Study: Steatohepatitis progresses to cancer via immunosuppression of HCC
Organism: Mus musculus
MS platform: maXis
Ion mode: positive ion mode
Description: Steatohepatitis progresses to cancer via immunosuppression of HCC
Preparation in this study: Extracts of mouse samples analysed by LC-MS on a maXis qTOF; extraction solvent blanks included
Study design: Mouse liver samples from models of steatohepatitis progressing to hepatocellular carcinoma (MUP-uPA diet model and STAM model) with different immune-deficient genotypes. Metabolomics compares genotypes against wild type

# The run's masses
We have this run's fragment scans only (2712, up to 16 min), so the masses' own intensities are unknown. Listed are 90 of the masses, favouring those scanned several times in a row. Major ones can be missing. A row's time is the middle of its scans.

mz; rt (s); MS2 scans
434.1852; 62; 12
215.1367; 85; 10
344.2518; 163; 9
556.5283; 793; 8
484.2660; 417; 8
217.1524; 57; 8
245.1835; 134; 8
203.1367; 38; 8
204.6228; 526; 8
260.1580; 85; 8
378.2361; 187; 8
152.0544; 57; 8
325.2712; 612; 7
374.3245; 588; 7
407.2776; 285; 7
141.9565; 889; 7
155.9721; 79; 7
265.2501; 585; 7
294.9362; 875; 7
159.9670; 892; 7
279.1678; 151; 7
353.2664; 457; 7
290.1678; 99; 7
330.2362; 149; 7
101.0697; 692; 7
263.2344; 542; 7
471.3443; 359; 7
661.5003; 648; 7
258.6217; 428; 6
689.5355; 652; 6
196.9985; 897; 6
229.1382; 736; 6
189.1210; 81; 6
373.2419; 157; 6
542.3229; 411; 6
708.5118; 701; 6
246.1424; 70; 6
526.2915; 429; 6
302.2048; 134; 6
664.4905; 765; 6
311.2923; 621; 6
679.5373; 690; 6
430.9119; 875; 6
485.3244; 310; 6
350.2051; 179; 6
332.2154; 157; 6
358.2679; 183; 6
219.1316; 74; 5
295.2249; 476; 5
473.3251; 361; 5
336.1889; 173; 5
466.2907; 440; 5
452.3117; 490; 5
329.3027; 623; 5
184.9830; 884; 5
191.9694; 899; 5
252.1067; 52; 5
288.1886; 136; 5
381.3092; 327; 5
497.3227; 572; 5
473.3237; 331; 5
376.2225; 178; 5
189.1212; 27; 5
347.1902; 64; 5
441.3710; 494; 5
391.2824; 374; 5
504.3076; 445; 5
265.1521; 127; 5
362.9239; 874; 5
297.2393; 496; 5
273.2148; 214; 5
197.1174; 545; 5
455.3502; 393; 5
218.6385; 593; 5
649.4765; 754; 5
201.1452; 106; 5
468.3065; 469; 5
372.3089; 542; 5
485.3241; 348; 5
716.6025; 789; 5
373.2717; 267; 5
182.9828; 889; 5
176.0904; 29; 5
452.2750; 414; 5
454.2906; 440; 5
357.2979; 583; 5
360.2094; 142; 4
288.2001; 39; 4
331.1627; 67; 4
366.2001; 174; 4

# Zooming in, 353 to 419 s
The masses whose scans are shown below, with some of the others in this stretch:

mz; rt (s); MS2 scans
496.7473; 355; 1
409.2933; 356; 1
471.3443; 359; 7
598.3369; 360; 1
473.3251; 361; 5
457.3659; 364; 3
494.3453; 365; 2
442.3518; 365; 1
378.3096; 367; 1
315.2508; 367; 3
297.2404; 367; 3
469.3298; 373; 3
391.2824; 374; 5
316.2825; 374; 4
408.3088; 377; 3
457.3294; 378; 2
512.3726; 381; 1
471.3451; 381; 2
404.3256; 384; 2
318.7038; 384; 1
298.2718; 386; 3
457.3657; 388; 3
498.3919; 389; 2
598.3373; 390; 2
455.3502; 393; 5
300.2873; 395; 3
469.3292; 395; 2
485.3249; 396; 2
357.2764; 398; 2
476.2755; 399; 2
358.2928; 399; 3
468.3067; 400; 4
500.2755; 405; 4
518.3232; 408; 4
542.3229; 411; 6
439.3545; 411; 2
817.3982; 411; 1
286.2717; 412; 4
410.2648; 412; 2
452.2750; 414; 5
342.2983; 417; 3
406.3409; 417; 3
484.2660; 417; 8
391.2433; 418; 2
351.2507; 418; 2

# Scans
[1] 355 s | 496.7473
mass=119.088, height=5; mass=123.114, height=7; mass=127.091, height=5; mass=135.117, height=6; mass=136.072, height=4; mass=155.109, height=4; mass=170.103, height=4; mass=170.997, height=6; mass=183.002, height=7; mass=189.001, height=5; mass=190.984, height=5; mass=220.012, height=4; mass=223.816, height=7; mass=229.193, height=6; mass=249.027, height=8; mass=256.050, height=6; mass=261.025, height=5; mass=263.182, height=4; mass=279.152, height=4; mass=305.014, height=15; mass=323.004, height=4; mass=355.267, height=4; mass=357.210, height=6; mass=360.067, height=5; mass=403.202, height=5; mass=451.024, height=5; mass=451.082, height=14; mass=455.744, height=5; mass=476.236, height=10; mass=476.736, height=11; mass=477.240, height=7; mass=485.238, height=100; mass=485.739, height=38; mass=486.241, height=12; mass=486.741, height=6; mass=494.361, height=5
Precursor loses HF to 476.736. By mass alone: 135.117 C10H15+.

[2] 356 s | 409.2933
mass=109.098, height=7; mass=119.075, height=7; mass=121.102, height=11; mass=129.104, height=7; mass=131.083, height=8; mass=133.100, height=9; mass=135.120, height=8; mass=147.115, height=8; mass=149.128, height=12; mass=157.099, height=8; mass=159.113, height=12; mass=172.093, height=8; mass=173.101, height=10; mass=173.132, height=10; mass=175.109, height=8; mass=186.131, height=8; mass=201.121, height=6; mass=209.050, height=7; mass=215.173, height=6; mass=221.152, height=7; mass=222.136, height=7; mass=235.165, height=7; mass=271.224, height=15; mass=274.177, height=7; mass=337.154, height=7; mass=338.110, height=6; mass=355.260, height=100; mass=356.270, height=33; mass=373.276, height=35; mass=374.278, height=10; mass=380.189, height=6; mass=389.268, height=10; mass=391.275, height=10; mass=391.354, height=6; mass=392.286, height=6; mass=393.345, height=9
Ion formula C24H41O5+; adduct and structure open. Class: Steroids and steroid derivatives.
Peak formulas, by exact mass: 121.102 C9H13+; 131.083 C10H11+; 133.100 C10H13+; 147.115 C11H15+; 157.099 C12H13+; 173.132 C13H17+; 175.109 C12H15O+; 221.152 C14H21O2+; 235.165 C15H23O2+; 271.224 C16H31O3+; 355.260 C24H35O2+ loss of 3 H2O

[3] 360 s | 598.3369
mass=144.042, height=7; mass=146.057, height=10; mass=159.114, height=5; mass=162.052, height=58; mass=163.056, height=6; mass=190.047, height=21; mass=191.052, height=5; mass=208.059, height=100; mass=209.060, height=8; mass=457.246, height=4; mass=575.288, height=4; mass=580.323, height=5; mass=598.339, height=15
Tentative formulas, best first: C34H48NO8+, score 0.60; C31H52NO8S+, score 0.32. If right, neutral C34H47NO8, [M+H]+. If C34H48NO8+: fragments: 580.323 C34H46NO7+, 208.059 C10H10NO4+, 190.047 C10H8NO3+, 162.052 C9H8NO2+, 159.114 C12H15+, 146.057 C9H8NO+, 144.042 C9H6NO+.

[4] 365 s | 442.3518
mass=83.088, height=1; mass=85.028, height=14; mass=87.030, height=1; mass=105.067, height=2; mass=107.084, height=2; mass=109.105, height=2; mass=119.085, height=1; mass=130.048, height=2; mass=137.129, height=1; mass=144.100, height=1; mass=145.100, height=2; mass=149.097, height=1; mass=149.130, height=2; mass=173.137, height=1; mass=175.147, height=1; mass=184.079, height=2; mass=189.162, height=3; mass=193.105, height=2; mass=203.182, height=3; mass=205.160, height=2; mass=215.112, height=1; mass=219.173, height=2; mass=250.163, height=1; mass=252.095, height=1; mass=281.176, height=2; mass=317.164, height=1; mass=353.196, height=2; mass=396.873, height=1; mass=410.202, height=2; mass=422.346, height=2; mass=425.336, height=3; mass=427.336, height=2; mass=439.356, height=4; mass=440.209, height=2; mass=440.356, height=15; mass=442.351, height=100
Fragments are those of a acylcarnitine. Mass fits CAR 18:1;O, C25H47NO5, as [M+H]+.
Peak formulas, by exact mass: 85.028 C4H5O2+; 107.084 C8H11+; 119.085 C9H11+; 130.048 C5H8NO3+; 144.100 C7H14NO2+; 145.100 C11H13+; 149.130 C11H17+; 175.147 C13H19+; 189.162 C14H21+; 193.105 C8H17O5+; 219.173 C15H23O+; 250.163 C11H24NO5+; 442.351 C25H48NO5+ precursor

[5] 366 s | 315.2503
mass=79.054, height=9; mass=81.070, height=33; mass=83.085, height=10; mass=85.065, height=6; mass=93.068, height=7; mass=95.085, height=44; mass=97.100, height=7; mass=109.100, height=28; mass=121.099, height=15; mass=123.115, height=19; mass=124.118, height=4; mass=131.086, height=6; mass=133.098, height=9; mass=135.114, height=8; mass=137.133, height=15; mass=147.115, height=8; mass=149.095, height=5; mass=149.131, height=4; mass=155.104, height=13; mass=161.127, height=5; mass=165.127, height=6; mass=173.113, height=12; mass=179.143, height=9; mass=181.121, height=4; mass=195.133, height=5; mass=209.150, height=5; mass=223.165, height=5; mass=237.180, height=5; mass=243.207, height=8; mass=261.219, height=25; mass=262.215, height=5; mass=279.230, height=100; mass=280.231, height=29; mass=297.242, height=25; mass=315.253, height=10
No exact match. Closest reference: FA 18:2;O ([M+H]+ 297.2424), shifted by +18.0106 (+H2O). 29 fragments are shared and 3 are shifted. Ion formula C18H35O4+. The formula is firmer than the structure.
Peak formulas, by exact mass: 79.054 C6H7+; 81.070 C6H9+; 83.085 C6H11+; 93.068 C7H9+; 95.085 C7H11+; 97.100 C7H13+; 109.100 C8H13+; 121.099 C9H13+; 123.115 C9H15+; 147.115 C11H15+; 149.095 C10H13O+; 149.131 C11H17+; 165.127 C11H17O+; 243.207 C18H27+; 261.219 C18H29O+ loss of 3 H2O; 279.230 C18H31O2+ loss of 2 H2O; 297.242 C18H33O3+ loss of H2O; 315.253 C18H35O4+ precursor

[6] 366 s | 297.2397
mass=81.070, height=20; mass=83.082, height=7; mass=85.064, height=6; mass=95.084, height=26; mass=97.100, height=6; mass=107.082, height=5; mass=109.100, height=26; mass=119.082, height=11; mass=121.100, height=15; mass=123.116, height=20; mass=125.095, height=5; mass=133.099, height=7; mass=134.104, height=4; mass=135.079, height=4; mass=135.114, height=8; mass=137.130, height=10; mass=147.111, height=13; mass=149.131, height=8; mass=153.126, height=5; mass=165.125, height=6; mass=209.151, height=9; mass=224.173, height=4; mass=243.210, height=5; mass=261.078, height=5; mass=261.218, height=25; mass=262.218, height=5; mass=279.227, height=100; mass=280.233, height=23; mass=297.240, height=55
Ion formula C18H33O3+; adduct and structure open.
Peak formulas, by exact mass: 81.070 C6H9+; 85.064 C5H9O+; 95.084 C7H11+; 97.100 C7H13+; 109.100 C8H13+; 121.100 C9H13+; 123.116 C9H15+; 125.095 C8H13O+; 133.099 C10H13+; 135.079 C9H11O+; 137.130 C10H17+; 149.131 C11H17+; 153.126 C10H17O+; 165.125 C11H17O+; 209.151 C13H21O2+ loss of C5H12O; 243.210 C18H27+ loss of 3 H2O; 261.218 C18H29O+ loss of 2 H2O; 279.227 C18H31O2+ loss of H2O; 297.240 C18H33O3+ precursor

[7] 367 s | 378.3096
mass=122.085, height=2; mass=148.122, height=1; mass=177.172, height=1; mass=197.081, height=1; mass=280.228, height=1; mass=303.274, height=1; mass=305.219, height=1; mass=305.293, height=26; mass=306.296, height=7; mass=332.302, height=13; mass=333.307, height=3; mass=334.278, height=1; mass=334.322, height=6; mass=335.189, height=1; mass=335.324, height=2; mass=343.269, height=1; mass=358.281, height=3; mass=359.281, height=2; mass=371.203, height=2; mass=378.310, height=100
C22H40N3O2+; most likely C22H39N3O2 as [M+H]+. No structure assigned.
Structure candidates for C22H39N3O2 [M+H]+, most likely first: CCCCCCCCCCCCCCCC1NC(C(=O)O)Cc2[nH]cnc21 (in silico) 19%; none of these 81%
Peak formulas, by exact mass: 303.274 C20H35N2+ loss of C2H5NO2; 305.219 C18H29N2O2+ loss of C4H11N; 305.293 C20H37N2+ loss of C2H3NO2; 332.302 C21H38N3+ loss of CH2O2; 334.322 C21H40N3+ loss of CO2; 343.269 C22H35N2O+ loss of H2O + NH3; 378.310 C22H40N3O2+ precursor

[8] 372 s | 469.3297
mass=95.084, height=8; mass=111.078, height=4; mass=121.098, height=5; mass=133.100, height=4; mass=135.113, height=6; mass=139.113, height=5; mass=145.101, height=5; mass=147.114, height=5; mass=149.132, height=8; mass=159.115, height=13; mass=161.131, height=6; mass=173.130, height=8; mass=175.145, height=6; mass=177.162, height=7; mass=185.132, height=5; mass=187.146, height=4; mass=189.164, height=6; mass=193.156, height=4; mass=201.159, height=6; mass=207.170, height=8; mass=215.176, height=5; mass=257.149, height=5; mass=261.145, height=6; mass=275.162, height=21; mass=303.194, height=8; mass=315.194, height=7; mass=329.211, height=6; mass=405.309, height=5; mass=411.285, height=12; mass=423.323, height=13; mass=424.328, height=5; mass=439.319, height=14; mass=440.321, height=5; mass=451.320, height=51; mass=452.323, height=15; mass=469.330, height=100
Ion formula C30H45O4+; adduct and structure open.
Peak formulas, by exact mass: 95.084 C7H11+; 133.100 C10H13+; 145.101 C11H13+; 147.114 C11H15+; 149.132 C11H17+; 159.115 C12H15+; 161.131 C12H17+; 173.130 C13H17+; 175.145 C13H19+; 177.162 C13H21+; 185.132 C14H17+; 187.146 C14H19+; 193.156 C13H21O+; 215.176 C16H23+; 257.149 C17H21O2+; 261.145 C16H21O3+; 275.162 C17H23O3+; 303.194 C19H27O3+; 315.194 C20H27O3+; 329.211 C21H29O3+; 405.309 C29H41O+ loss of CH2O2 + H2O; 411.285 C27H39O3+ loss of C3H6O; 423.323 C29H43O2+ loss of CH2O2; 439.319 C29H43O3+ loss of CH2O; 451.320 C30H43O3+ loss of H2O; 469.330 C30H45O4+ precursor

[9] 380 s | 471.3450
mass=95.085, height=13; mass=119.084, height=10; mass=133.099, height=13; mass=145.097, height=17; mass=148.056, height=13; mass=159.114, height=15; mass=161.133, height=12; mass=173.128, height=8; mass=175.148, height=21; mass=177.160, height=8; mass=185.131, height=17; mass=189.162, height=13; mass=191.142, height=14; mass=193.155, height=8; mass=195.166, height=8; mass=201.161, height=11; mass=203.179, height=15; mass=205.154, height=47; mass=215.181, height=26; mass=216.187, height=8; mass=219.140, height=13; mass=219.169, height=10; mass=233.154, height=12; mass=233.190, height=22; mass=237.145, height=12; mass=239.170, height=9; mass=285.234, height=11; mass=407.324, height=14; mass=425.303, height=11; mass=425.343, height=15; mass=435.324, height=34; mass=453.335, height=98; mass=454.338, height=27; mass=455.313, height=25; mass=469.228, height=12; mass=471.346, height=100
Ion formula C30H47O4+; adduct and structure open.
Structure candidates, most likely first: Gypsogenin, CC1(C)CCC2(C(=O)O)CCC3(C)C(=CCC4C5(C)CCC(O)C(C)(C=O)C5CCC43C)C2C1 as [M+H]+ 17%; Asiatic Acid, CC1CCC2(C(=O)O)CCC3(C)C(=CCC4C5(C)CC(O)C(O)C(C)(CO)C5CCC43C)C2C1C as [M+H-H2O]+ 7%; CC1(C)CCC2(C=O)CCC3(C)C(=CCC4C5(C)CC(O)C(O)C(C)(C=O)C5CCC43C)C2C1 as [M+H]+ 3%; none of these 73%
Peak formulas, by exact mass: 95.085 C7H11+; 119.084 C9H11+; 133.099 C10H13+; 159.114 C12H15+; 175.148 C13H19+; 185.131 C14H17+; 189.162 C14H21+; 191.142 C13H19O+; 193.155 C13H21O+; 201.161 C15H21+; 203.179 C15H23+; 233.190 C16H25O+; 237.145 C14H21O3+; 407.324 C29H43O+ loss of CH2O2 + H2O; 425.303 C28H41O3+ loss of C2H6O; 435.324 C30H43O2+ loss of 2 H2O; 453.335 C30H45O3+ loss of H2O; 455.313 C29H43O4+ loss of CH4; 471.346 C30H47O4+ precursor

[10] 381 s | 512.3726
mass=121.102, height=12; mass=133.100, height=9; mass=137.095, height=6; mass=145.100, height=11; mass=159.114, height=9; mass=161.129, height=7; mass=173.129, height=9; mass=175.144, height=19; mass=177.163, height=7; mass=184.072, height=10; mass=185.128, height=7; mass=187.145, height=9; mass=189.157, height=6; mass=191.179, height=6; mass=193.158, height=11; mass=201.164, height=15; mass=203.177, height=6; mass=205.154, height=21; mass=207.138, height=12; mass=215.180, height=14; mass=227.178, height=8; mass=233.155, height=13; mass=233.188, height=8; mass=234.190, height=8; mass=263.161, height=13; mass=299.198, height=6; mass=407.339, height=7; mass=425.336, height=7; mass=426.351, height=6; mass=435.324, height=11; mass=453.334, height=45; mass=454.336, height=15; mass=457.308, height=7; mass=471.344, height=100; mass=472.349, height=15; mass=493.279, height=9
Ion formula C32H50NO4+; adduct and structure open. This ion alone may not settle the call.
Peak formulas, by exact mass: 133.100 C10H13+; 137.095 C9H13O+; 145.100 C11H13+; 159.114 C12H15+; 177.163 C13H21+; 187.145 C14H19+; 191.179 C14H23+; 193.158 C13H21O+; 201.164 C15H21+; 203.177 C15H23+; 207.138 C13H19O2+; 227.178 C17H23+; 233.188 C16H25O+; 263.161 C16H23O3+; 299.198 C20H27O2+; 425.336 C29H45O2+ loss of C3H5NO2; 435.324 C30H43O2+ loss of C2H7NO2; 453.334 C30H45O3+ loss of C2H5NO; 471.344 C30H47O4+ loss of C2H3N

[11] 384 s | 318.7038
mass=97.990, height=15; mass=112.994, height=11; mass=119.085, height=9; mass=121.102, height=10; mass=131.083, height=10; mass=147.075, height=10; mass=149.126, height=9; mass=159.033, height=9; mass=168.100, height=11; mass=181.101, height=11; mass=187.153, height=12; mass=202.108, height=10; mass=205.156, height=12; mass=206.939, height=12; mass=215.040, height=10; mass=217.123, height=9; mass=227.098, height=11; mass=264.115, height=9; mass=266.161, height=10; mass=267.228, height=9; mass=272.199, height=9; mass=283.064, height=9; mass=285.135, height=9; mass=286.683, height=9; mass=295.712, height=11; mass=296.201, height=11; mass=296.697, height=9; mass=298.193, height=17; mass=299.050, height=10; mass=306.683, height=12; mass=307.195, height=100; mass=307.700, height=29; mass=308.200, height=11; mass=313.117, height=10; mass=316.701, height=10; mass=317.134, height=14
Unknown.

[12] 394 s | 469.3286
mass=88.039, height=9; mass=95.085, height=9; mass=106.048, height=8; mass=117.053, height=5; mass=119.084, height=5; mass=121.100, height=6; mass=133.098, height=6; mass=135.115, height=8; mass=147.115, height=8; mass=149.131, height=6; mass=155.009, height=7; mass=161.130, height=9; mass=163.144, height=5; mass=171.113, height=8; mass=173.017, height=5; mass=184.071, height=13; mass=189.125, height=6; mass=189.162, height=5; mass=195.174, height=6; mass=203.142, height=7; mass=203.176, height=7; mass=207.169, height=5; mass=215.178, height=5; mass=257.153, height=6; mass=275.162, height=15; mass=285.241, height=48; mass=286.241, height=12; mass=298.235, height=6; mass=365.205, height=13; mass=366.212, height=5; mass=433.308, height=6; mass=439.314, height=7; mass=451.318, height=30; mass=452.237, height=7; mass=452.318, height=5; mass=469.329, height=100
Ion formula C30H45O4+; adduct and structure open.
Peak formulas, by exact mass: 95.085 C7H11+; 117.053 C5H9O3+; 119.084 C9H11+; 121.100 C9H13+; 135.115 C10H15+; 147.115 C11H15+; 149.131 C11H17+; 161.130 C12H17+; 189.125 C13H17O+; 189.162 C14H21+; 195.174 C13H23O+; 203.142 C14H19O+; 203.176 C15H23+; 215.178 C16H23+; 257.153 C17H21O2+; 275.162 C17H23O3+; 285.241 C17H33O3+; 433.308 C30H41O2+ loss of 2 H2O; 439.314 C29H43O3+ loss of CH2O; 451.318 C30H43O3+ loss of H2O; 469.329 C30H45O4+ precursor

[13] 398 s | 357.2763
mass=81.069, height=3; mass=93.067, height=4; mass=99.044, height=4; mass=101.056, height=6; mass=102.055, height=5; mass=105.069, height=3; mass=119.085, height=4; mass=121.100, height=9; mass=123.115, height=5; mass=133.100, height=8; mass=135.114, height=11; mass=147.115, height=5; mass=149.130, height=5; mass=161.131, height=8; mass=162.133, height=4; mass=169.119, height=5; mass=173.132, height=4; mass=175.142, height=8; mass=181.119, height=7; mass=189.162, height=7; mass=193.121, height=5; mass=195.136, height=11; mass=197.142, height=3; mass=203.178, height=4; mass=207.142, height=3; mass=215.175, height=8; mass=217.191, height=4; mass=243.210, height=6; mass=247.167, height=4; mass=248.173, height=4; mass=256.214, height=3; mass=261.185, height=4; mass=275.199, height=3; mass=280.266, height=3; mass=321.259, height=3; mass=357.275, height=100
Ion formula C24H37O2+; adduct and structure open. Class: Steroids and steroid derivatives.
Peak formulas, by exact mass: 81.069 C6H9+; 99.044 C5H7O2+; 105.069 C8H9+; 119.085 C9H11+; 121.100 C9H13+; 123.115 C9H15+; 133.100 C10H13+; 135.114 C10H15+; 147.115 C11H15+; 149.130 C11H17+; 161.131 C12H17+; 169.119 C10H17O2+; 173.132 C13H17+; 189.162 C14H21+; 193.121 C12H17O2+; 195.136 C12H19O2+; 203.178 C15H23+; 243.210 C18H27+; 247.167 C16H23O2+; 275.199 C18H27O2+ loss of C6H10; 357.275 C24H37O2+ precursor

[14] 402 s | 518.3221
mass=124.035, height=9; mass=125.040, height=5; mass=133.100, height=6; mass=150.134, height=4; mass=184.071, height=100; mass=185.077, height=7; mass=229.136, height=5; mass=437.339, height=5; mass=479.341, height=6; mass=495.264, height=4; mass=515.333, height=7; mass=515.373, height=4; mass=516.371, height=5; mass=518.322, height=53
Ion formula C26H49NO7P+; adduct and structure open. Class: Glycerophospholipids.
Peak formulas, by exact mass: 133.100 C10H13+; 184.071 C5H15NO4P+; 518.322 C26H49NO7P+ precursor

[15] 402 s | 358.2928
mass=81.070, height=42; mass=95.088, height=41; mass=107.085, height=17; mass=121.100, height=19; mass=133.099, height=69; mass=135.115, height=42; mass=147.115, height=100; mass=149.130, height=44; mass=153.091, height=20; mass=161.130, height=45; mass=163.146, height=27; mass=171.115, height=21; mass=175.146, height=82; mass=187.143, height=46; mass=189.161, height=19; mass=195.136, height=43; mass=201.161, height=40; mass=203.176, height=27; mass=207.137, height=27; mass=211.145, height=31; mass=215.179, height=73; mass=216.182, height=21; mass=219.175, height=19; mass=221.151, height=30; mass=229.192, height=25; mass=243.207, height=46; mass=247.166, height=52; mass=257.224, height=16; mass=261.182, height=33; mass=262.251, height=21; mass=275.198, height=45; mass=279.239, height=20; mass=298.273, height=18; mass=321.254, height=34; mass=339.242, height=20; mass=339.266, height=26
Ion formula probably C20H40NO4+. The call may need more than this one scan.
Peak formulas, by exact mass: 81.070 C6H9+; 107.085 C8H11+; 121.100 C9H13+; 133.099 C10H13+; 135.115 C10H15+; 147.115 C11H15+; 149.130 C11H17+; 153.091 C9H13O2+; 161.130 C12H17+; 163.146 C12H19+; 171.115 C13H15+; 175.146 C13H19+; 189.161 C14H21+; 195.136 C12H19O2+; 229.192 C17H25+; 243.207 C18H27+; 257.224 C19H29+; 262.251 C18H32N+; 298.273 C18H36NO2+ loss of C2H4O2

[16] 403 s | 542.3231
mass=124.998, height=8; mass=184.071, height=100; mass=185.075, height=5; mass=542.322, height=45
Ion formula C28H49NO7P+; adduct and structure open. Class: Glycerophospholipids.
Peak formulas, by exact mass: 124.998 C2H6O4P+; 184.071 C5H15NO4P+; 542.322 C28H49NO7P+ precursor

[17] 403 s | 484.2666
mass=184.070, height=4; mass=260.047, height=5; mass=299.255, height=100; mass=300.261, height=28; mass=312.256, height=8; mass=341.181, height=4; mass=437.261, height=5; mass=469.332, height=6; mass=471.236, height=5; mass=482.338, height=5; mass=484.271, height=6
Ion formula probably C21H43NO9P+.
Peak formulas, by exact mass: 299.255 C18H35O3+

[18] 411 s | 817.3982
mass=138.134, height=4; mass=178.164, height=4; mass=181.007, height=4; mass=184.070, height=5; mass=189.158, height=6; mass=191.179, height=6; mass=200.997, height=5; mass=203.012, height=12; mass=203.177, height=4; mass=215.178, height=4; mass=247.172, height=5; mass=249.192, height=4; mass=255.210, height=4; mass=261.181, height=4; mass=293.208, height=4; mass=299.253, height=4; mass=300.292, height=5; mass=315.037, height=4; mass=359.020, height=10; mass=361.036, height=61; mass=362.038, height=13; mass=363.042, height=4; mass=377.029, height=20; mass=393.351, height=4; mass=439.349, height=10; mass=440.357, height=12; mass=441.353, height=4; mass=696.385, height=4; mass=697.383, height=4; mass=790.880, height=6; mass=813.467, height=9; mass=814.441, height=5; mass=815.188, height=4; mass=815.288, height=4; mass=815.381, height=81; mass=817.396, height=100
Ion formula probably C41H62NaO15+. This scan alone may not settle the call.
Structure candidates for C41H62O15 [M+Na]+, most likely first: Betavulgaroside IV, CC1(C)CCC2(C(=O)O)CCC3(C)C(=CCC4C5(C)CCC(OC6OC(C(=O)O)C(O)C(OC(OCC(=O)O)C(O)C(=O)O)C6O)C(C)(C)C5CCC43C)C2C1 27%; none of these 73%
Peak formulas, by exact mass: 181.007 C6H6NaO5+; 191.179 C14H23+; 200.997 C5H6NaO7+; 203.177 C15H23+; 215.178 C16H23+; 255.210 C19H27+; 299.253 C18H35O3+; 393.351 C29H45+; 817.396 C41H62NaO15+ precursor

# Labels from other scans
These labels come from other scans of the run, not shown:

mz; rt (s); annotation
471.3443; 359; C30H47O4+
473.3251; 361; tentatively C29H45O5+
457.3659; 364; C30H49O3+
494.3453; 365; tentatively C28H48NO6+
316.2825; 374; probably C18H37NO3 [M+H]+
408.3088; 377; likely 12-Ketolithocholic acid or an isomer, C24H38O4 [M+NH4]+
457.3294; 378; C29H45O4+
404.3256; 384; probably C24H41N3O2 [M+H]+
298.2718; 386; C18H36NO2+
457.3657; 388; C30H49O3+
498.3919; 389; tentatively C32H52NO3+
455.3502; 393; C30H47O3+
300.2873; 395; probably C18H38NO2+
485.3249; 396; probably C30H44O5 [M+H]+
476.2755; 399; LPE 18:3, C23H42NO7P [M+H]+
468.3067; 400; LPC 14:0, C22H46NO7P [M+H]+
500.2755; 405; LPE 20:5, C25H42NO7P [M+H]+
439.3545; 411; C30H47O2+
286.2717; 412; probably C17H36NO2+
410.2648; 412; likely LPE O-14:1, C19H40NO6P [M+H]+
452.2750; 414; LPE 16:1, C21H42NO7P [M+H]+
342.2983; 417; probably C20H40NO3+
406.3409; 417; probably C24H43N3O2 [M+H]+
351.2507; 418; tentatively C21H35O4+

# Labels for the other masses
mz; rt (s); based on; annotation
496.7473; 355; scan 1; unknown
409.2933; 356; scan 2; C24H41O5+
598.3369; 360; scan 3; unknown
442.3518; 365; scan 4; CAR 18:1;O, C25H47NO5 [M+H]+
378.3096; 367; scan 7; probably C22H39N3O2 [M+H]+
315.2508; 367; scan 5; C18H35O4+
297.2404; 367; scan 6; C18H33O3+
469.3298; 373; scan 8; C30H45O4+
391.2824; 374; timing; probably [M+H]+ of the molecule that gives 408.3088 (likely 12-Ketolithocholic acid or an isomer)
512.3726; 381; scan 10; probably C32H50NO4+
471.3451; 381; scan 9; C30H47O4+
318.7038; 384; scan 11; unknown
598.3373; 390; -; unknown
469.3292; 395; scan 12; C30H45O4+
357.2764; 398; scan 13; C24H37O2+
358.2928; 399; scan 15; tentatively C20H40NO4+
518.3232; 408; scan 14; C26H49NO7P+
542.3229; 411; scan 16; C28H49NO7P+
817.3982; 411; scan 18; tentatively C41H62NaO15+
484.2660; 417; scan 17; tentatively C21H43NO9P+
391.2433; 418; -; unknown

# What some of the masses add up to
- At 377 s, 2 masses probably come from one molecule, likely 12-Ketolithocholic acid or an isomer (C24H38O4): 408.3088 [M+NH4]+ and 391.2824 [M+H]+.